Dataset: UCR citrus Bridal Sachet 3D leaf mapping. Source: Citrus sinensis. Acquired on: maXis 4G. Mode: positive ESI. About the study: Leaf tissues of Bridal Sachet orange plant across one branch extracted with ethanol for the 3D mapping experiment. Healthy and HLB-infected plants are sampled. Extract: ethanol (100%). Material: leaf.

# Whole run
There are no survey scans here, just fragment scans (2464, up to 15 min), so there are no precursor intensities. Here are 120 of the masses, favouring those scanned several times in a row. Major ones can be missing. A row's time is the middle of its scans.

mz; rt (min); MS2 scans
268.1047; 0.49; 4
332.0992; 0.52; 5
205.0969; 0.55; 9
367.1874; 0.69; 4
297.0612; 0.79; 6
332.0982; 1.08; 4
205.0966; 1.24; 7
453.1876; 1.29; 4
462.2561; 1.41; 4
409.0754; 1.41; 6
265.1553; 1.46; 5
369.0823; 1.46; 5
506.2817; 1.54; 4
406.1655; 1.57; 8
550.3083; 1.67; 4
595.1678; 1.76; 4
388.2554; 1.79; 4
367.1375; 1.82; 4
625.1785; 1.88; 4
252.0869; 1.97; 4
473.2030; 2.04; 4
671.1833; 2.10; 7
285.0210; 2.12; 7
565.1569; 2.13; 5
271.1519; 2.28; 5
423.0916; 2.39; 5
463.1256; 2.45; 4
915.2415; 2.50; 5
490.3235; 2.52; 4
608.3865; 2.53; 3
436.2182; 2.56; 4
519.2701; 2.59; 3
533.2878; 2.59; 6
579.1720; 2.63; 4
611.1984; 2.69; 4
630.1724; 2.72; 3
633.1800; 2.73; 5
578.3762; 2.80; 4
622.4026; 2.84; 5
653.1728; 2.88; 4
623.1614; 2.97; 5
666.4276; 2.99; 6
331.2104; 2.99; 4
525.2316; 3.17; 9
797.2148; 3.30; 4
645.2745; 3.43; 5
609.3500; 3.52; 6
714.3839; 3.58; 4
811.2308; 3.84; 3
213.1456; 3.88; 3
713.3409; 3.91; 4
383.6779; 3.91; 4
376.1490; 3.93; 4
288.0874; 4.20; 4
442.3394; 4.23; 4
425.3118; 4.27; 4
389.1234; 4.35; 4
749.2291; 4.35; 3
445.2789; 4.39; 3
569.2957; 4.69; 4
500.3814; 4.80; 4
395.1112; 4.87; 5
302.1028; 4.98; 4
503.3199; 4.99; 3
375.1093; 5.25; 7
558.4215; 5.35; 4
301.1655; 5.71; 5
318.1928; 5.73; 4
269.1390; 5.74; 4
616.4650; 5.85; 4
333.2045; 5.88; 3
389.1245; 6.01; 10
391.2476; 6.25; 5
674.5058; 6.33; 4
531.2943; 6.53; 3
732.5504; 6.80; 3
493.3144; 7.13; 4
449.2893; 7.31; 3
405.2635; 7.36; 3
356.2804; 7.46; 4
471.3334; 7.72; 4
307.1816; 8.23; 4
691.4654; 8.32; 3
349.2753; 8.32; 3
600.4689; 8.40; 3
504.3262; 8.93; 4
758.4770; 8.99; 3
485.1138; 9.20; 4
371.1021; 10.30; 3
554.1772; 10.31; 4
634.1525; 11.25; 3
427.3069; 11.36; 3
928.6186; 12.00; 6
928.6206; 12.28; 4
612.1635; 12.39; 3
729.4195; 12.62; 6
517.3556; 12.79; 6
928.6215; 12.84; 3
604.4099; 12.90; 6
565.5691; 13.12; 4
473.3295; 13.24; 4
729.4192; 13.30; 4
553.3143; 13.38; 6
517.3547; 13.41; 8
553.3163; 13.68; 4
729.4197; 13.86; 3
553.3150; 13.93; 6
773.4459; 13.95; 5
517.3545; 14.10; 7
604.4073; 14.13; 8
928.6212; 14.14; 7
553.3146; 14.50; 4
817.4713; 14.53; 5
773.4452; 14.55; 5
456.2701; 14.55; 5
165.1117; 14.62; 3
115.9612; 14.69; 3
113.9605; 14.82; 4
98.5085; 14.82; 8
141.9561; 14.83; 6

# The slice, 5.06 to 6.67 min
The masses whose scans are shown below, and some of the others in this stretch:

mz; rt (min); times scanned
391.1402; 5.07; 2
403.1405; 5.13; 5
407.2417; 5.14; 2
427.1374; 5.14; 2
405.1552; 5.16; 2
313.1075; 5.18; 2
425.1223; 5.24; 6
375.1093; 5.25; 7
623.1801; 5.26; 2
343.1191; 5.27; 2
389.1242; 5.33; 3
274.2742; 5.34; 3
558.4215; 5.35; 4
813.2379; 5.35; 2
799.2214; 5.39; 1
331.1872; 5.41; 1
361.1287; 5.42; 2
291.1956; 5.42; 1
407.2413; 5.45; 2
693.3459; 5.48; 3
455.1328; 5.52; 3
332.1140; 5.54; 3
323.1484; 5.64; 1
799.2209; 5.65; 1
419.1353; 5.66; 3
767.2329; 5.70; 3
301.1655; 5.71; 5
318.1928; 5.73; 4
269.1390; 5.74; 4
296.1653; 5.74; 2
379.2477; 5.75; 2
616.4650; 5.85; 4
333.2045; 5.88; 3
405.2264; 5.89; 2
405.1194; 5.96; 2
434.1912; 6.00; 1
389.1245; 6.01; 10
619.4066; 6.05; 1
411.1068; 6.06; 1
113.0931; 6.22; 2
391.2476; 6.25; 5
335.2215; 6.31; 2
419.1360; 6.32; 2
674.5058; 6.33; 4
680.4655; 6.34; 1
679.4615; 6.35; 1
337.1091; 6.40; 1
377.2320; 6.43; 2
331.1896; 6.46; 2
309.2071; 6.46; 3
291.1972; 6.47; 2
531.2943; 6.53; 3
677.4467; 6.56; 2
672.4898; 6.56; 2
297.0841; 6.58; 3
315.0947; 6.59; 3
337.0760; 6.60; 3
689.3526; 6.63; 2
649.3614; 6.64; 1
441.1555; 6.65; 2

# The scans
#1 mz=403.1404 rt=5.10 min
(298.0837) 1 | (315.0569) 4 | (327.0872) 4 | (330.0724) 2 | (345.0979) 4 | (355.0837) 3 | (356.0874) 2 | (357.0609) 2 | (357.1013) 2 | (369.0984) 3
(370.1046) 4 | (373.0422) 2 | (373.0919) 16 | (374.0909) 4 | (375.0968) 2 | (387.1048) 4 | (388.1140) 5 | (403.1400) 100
Likely Hexamethylquercetagetin, COc1ccc(-c2oc3cc(OC)c(OC)c(OC)c3c(=O)c2OC)cc1OC or a close isomer (C21H22O8, [M+H]+). Estimated probability 0.81.
Candidates for C21H22O8 [M+H]+, with the chance of each:
Hexamethylquercetagetin, COc1ccc(-c2oc3cc(OC)c(OC)c(OC)c3c(=O)c2OC)cc1OC: 0.46
COc1ccc(-c2oc3cc(OC)c(OC)c(OC)c3c(=O)c2OC)c(OC)c1 (in silico): 0.03
not listed: 0.51
Peak assignments:
327.0872 C18H15O6+
345.0979 C18H17O7+
369.0984 C20H17O7+
373.0919 C19H17O8+
387.1048 C20H19O8+
403.1400 precursor

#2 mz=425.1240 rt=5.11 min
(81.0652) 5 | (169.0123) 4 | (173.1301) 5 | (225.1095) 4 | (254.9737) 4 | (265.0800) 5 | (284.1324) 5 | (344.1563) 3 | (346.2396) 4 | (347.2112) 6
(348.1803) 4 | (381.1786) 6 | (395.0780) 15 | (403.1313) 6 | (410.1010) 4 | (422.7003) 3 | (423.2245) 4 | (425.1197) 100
Composition C21H22NaO8+; not identified further. A better scan would help confirm this.

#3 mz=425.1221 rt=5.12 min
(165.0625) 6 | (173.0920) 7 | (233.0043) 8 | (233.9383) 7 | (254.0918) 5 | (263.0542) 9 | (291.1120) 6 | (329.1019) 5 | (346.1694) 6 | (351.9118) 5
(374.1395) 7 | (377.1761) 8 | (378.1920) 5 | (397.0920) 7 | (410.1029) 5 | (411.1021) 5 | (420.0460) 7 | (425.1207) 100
Composition C21H22NaO8+; not identified further. A better scan would help confirm this.

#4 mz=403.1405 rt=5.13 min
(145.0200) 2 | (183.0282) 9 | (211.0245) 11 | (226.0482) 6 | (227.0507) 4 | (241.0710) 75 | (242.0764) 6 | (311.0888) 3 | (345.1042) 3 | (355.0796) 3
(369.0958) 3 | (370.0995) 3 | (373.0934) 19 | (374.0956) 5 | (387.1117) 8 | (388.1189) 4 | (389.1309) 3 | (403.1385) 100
[M+H]+ of C21H22O8; a weak lead is Nobiletin, COc1ccc(-c2cc(=O)c3c(OC)c(OC)c(OC)c(OC)c3o2)cc1OC or something close to it. Estimated probability 0.52.
Candidates for C21H22O8 [M+H]+, with the chance of each:
Nobiletin, COc1ccc(-c2cc(=O)c3c(OC)c(OC)c(OC)c(OC)c3o2)cc1OC: 0.10
2-(2,6-dimethoxyphenyl)-5,6,7,8-tetramethoxychromen-4-one, COc1cccc(OC)c1-c1cc(=O)c2c(OC)c(OC)c(OC)c(OC)c2o1: 0.09
not listed: 0.81
Peak assignments:
183.0282 C8H7O5+
211.0245 C9H7O6+
241.0710 C11H13O6+
311.0888 C18H15O5+
369.0958 C20H17O7+
373.0934 C19H17O8+
403.1385 precursor

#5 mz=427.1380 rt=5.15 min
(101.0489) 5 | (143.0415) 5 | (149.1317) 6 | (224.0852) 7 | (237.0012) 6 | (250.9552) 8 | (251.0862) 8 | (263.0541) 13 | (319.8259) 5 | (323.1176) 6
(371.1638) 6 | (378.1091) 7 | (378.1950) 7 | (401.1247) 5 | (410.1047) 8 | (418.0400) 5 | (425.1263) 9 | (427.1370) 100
Tentative composition C21H24NaO8+. A better scan would help confirm this.

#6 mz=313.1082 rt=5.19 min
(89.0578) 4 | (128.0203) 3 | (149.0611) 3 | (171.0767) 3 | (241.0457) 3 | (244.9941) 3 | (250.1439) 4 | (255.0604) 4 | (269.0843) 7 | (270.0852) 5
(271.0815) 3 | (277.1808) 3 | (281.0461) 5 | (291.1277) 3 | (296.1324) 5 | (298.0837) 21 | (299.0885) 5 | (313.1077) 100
Composition C18H17O5+; not identified further. A better scan would help confirm this.

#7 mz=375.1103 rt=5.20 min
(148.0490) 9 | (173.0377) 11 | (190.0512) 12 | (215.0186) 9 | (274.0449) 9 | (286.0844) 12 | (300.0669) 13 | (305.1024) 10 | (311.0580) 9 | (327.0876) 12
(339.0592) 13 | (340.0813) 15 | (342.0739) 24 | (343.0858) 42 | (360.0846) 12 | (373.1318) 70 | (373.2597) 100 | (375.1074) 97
Composition C19H19O8+; not identified further. A better scan would help confirm this. Some main peaks are unassigned, so the spectrum may be mixed.

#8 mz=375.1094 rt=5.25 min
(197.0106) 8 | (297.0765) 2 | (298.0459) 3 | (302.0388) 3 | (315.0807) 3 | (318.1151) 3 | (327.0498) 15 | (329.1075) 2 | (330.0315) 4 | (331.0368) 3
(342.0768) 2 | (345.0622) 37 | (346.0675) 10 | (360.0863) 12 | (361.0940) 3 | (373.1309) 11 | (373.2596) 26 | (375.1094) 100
Composition C19H19O8+; not identified further. A better scan would help confirm this.

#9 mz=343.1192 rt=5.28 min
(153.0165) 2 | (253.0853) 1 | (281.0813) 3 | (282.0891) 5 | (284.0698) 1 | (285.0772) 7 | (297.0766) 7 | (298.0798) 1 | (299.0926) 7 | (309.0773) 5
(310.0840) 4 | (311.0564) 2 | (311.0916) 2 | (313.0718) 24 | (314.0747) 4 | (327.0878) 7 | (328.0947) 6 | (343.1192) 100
Putatively Scutellarein tetramethyl ether (C19H18O6, [M+H]+): COc1ccc(-c2cc(=O)c3c(OC)c(OC)c(OC)cc3o2)cc1 No standard was run, so an isomer is possible. (Phenylpropanoids and polyketides / Flavonoids).
Peak assignments:
153.0165 C7H5O4+
253.0853 C16H13O3+
281.0813 C17H13O4+
285.0772 C16H13O5+
297.0766 C17H13O5+
299.0926 C17H15O5+
309.0773 C18H13O5+
311.0916 C18H15O5+
313.0718 C17H13O6+
327.0878 C18H15O6+
343.1192 precursor

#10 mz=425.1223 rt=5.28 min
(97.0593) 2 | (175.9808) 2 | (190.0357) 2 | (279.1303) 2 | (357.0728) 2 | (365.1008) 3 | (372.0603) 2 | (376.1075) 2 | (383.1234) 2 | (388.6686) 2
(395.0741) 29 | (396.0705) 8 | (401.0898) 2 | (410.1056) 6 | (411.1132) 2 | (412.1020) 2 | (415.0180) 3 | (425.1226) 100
C21H22NaO8+; most likely C21H22O8 as [M+Na]+. No structure assigned. Estimated probability 0.81. Class: Flavonoids. A better scan would help confirm this.
Peak assignments:
395.0741 C19H16NaO8+
425.1226 precursor

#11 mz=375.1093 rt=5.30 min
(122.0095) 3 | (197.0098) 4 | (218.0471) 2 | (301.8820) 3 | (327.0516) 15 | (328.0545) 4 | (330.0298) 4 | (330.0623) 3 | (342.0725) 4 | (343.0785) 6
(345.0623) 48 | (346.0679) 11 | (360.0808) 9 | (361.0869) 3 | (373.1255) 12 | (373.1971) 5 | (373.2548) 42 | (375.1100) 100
C19H19O8+; most likely C19H18O8 as [M+H]+. No structure assigned. Estimated probability 0.95. Class: Flavonoids.
Candidates for C19H18O8 [M+H]+, with the chance of each:
COc1ccc(O)cc1-c1cc(=O)c2c(O)c(OC)c(OC)c(OC)c2o1: 0.11
Gardenin D, COc1ccc(-c2cc(=O)c3c(O)c(OC)c(OC)c(OC)c3o2)cc1O: 0.09
8-Methoxycirsilineol, COc1cc(-c2cc(=O)c3c(O)c(OC)c(OC)c(OC)c3o2)ccc1O: 0.06
not listed: 0.74
Peak assignments:
327.0516 C17H11O7+
343.0785 C18H15O7+
345.0623 C17H13O8+
375.1100 precursor

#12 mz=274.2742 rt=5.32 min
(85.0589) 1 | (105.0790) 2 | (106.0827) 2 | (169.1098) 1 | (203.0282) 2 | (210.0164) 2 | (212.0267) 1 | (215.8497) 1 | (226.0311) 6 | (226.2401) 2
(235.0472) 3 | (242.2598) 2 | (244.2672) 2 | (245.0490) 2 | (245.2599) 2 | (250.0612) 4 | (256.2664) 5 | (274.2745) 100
Composition C16H36NO2+; not identified further. A better scan would help confirm this.

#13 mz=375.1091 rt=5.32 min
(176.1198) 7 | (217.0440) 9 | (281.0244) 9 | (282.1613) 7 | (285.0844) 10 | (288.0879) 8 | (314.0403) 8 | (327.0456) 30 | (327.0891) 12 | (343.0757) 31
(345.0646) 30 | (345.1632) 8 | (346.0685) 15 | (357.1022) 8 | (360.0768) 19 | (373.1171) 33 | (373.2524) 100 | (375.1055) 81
Composition C19H19O8+; not identified further. A better scan would help confirm this. Some main peaks are unassigned, so the spectrum may be mixed.

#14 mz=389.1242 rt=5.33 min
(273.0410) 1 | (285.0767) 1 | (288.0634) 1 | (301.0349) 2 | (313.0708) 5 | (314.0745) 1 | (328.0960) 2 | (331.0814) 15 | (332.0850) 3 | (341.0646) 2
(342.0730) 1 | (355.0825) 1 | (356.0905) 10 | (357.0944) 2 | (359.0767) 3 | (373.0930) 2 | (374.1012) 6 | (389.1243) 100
Tentative: Artemetin (C20H20O8, [M+H]+), COc1cc2oc(-c3ccc(OC)c(OC)c3)c(OC)c(=O)c2c(O)c1OC, or a close isomer. Compound class: Phenylpropanoids and polyketides / Flavonoids.
Peak assignments:
285.0767 C16H13O5+
313.0708 C17H13O6+
331.0814 C17H15O7+
341.0646 C18H13O7+
355.0825 C19H15O7+
359.0767 C18H15O8+
373.0930 C19H17O8+
389.1243 precursor

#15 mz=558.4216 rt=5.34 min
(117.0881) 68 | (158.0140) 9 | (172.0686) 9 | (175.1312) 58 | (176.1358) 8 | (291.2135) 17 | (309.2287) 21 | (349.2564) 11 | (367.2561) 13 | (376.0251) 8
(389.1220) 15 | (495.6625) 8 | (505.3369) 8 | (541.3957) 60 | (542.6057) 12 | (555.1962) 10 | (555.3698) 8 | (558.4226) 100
Tentative composition C27H60NO10+. Another ion of the same compound would help confirm this.

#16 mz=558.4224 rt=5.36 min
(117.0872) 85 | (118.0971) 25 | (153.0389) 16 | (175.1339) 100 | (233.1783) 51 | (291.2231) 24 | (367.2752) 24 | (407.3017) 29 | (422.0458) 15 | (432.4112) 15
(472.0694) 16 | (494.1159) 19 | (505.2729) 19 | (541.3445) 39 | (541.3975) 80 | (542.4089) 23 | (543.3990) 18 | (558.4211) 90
Composition C27H60NO10+; not identified further. Another ion of the same compound would help confirm this.

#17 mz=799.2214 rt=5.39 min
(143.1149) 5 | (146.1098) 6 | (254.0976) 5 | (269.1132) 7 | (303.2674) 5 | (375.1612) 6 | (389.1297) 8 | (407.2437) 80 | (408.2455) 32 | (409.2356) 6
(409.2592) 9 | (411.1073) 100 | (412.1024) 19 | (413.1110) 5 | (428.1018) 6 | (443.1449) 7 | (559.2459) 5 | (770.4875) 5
Elutes with scan 14, and together they fit one molecule, C20H20O8, as [M+H]+ there and [2M+Na]+ here. So this ion is probably C40H40NaO16+.
Peak assignments:
269.1132 C15H18NaO3+

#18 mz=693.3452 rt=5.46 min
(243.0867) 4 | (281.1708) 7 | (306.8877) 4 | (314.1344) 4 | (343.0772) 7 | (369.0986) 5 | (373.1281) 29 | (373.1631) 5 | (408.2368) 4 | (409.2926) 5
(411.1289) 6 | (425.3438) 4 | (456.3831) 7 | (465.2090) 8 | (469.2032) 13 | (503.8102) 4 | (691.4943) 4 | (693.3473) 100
Candidate ion formulas, none certain: C34H54NaO13+, score 0.09.

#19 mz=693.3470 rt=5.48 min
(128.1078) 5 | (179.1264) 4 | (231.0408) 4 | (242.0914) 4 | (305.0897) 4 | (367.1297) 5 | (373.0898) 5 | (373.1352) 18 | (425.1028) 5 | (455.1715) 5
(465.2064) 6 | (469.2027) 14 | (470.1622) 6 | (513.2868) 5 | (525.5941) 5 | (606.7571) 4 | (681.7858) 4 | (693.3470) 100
Neutral losses: C6H12O6 to 513.2868. By mass alone: 128.1078 C7H14NO+.

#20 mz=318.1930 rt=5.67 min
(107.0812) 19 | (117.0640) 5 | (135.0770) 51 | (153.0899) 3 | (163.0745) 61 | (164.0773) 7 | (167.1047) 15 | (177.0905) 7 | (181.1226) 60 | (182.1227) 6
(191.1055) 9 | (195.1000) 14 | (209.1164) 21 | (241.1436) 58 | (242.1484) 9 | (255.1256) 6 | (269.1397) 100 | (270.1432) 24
C15H28NO6+; most likely C15H24O6 as [M+NH4]+. No structure assigned. Estimated probability 0.96.
Peak assignments:
163.0745 C10H11O2+
167.1047 C10H15O2+
181.1226 C11H17O2+
191.1055 C12H15O2+
209.1164 C12H17O3+
241.1436 C13H21O4+
269.1397 C14H21O5+

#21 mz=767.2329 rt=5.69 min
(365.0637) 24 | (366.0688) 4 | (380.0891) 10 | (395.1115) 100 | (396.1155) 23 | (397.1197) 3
Composition C40H40NaO14+; not identified further. Estimated probability 1.00. Class: Flavonoids.

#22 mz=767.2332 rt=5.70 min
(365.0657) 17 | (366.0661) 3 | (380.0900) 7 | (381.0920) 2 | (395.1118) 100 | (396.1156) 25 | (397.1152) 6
Composition C40H40NaO14+; not identified further. Estimated probability 1.00. Class: Flavonoids.

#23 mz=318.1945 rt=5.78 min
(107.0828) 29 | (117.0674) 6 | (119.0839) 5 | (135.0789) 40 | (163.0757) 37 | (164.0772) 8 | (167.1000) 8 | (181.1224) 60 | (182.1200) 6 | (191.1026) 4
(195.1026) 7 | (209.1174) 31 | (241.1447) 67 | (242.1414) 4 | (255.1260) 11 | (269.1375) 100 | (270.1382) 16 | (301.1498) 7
C15H28NO6+; most likely C15H24O6 as [M+NH4]+. No structure assigned. Estimated probability 0.94.
Peak assignments:
119.0839 C9H11+
135.0789 C9H11O+
163.0757 C10H11O2+
181.1224 C11H17O2+
209.1174 C12H17O3+
241.1447 C13H21O4+
269.1375 C14H21O5+

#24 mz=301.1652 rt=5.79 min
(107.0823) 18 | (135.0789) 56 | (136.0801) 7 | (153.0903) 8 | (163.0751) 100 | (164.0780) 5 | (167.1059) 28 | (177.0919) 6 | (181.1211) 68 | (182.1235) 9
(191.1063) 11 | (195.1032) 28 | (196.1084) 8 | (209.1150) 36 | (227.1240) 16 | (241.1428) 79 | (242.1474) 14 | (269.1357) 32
Elutes with scan 20, and the two masses fit one molecule, C15H24O6, as [M+NH4]+ there and [M+H]+ here. The ion is then C15H25O6+.
Peak assignments:
135.0789 C9H11O+
153.0903 C9H13O2+
163.0751 C10H11O2+
167.1059 C10H15O2+
181.1211 C11H17O2+
191.1063 C12H15O2+
209.1150 C12H17O3+
241.1428 C13H21O4+
269.1357 C14H21O5+

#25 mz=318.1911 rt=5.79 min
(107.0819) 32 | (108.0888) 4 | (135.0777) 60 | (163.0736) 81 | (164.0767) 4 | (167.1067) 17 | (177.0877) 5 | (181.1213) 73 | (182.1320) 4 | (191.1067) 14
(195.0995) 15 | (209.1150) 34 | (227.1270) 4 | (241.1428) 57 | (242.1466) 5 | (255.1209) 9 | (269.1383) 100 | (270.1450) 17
C15H28NO6+; most likely C15H24O6 as [M+NH4]+. No structure assigned. Estimated probability 0.95.
Peak assignments:
163.0736 C10H11O2+
167.1067 C10H15O2+
181.1213 C11H17O2+
191.1067 C12H15O2+
209.1150 C12H17O3+
227.1270 C12H19O4+
241.1428 C13H21O4+
255.1209 C13H19O5+
269.1383 C14H21O5+

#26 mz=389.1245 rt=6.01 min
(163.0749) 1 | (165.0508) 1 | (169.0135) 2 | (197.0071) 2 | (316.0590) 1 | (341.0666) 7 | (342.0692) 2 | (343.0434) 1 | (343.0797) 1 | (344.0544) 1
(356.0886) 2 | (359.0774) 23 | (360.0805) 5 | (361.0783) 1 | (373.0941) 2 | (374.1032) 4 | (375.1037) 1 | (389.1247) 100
C20H20O8, seen as [M+H]+. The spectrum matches 5-Demethylnobiletin, COc1ccc(-c2cc(=O)c3c(O)c(OC)c(OC)c(OC)c3o2)cc1OC (MSI level 2). Stereochemistry is not determined. (Phenylpropanoids and polyketides / Flavonoids).
Peak assignments:
163.0749 C10H11O2+
169.0135 C7H5O5+
197.0071 C8H5O6+
341.0666 C18H13O7+
343.0797 C18H15O7+
359.0774 C18H15O8+
389.1247 precursor

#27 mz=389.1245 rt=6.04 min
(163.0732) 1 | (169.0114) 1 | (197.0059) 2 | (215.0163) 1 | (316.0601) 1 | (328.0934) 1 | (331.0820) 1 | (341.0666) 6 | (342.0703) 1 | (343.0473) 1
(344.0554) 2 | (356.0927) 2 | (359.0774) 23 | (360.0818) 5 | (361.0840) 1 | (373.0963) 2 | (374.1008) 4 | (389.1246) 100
Level 2: 5-Demethylnobiletin | C20H20O8 | [M+H]+ | c1cc(OC)c(OC)cc1-c1cc(=O)c2c(O)c(OC)c(OC)c(OC)c2o1 A positional isomer or stereoisomer could give the same spectrum. Class: Phenylpropanoids and polyketides > Flavonoids.
Peak assignments:
163.0732 C10H11O2+
169.0114 C7H5O5+
197.0059 C8H5O6+
215.0163 C8H7O7+
331.0820 C17H15O7+
341.0666 C18H13O7+
359.0774 C18H15O8+
389.1246 precursor

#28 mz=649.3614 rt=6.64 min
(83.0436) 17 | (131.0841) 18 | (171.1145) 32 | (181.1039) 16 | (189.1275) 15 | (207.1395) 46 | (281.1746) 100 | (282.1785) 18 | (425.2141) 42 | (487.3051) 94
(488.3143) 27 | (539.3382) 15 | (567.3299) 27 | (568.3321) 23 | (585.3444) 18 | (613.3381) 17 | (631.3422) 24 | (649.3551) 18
Neutral losses: 2 H2O to 613.3381, CH2O2 + H2O to 585.3444, C6H10O5 to 487.3051.

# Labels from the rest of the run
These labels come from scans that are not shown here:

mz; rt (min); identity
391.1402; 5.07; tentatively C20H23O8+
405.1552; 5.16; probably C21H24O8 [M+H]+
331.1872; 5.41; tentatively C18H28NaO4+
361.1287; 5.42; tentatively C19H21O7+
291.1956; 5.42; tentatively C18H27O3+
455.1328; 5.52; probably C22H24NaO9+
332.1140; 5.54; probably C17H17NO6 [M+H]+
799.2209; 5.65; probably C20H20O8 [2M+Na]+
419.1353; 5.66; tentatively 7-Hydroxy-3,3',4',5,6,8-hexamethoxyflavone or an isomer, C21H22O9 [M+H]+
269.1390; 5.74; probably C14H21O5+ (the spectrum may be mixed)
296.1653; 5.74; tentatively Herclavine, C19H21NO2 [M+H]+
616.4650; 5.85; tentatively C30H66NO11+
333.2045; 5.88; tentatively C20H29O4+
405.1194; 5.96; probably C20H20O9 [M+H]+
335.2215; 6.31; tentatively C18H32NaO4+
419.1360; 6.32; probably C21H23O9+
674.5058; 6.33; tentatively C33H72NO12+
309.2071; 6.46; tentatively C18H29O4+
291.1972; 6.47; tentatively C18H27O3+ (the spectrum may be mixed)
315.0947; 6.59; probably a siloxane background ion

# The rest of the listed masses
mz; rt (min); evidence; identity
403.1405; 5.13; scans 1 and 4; likely Hexamethylquercetagetin or an isomer, C21H22O8 [M+H]+
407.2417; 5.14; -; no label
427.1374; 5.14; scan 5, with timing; probably [M+Na]+ of the molecule that gives 405.1552 (C21H24O8)
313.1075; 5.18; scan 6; probably C18H17O5+
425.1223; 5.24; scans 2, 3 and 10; probably C21H22O8 [M+Na]+
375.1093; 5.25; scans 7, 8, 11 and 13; probably C19H18O8 [M+H]+
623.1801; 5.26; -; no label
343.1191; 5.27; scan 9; putatively Scutellarein tetramethyl ether, C19H18O6 [M+H]+
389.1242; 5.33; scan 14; tentatively Artemetin or an isomer, C20H20O8 [M+H]+
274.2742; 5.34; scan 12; probably C16H36NO2+
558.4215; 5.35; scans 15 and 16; tentatively C27H60NO10+
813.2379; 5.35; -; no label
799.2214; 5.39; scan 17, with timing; probably [2M+Na]+ of the molecule that gives 389.1242 (tentatively Artemetin or an isomer)
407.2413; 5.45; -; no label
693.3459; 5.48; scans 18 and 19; no label
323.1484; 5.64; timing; probably [M+Na]+ of the molecule that gives 301.1655 (C15H24O6)
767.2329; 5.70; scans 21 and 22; C40H40NaO14+
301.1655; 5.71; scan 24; probably C15H24O6 [M+H]+
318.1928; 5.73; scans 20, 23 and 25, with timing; probably [M+NH4]+ of the molecule that gives 301.1655 (C15H24O6)
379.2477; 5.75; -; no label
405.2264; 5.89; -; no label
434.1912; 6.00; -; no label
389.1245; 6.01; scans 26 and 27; putatively 5-Demethylnobiletin, C20H20O8 [M+H]+
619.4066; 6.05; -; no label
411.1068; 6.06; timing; probably [M+Na]+ of the molecule that gives 389.1245 (putatively 5-Demethylnobiletin)
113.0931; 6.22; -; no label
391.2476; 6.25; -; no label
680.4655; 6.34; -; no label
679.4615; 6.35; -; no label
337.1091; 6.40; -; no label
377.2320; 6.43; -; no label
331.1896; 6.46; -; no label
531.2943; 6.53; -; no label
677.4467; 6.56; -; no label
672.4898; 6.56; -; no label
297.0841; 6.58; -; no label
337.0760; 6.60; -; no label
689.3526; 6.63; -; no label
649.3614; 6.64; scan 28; no label
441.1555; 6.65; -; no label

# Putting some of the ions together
- At 5.16 min, 2 masses probably come from one molecule, C21H24O8: 405.1552 [M+H]+ and 427.1374 [M+Na]+.
- At 5.33 min, 2 masses probably come from one molecule, tentatively Artemetin or an isomer (C20H20O8): 389.1242 [M+H]+ and 799.2214 [2M+Na]+.
- At 5.71 min, 3 masses probably come from one molecule, C15H24O6: 301.1655 [M+H]+, 323.1484 [M+Na]+ and 318.1928 [M+NH4]+.
- At 6.01 min, 2 masses probably come from one molecule, putatively 5-Demethylnobiletin (C20H20O8): 389.1245 [M+H]+ and 411.1068 [M+Na]+.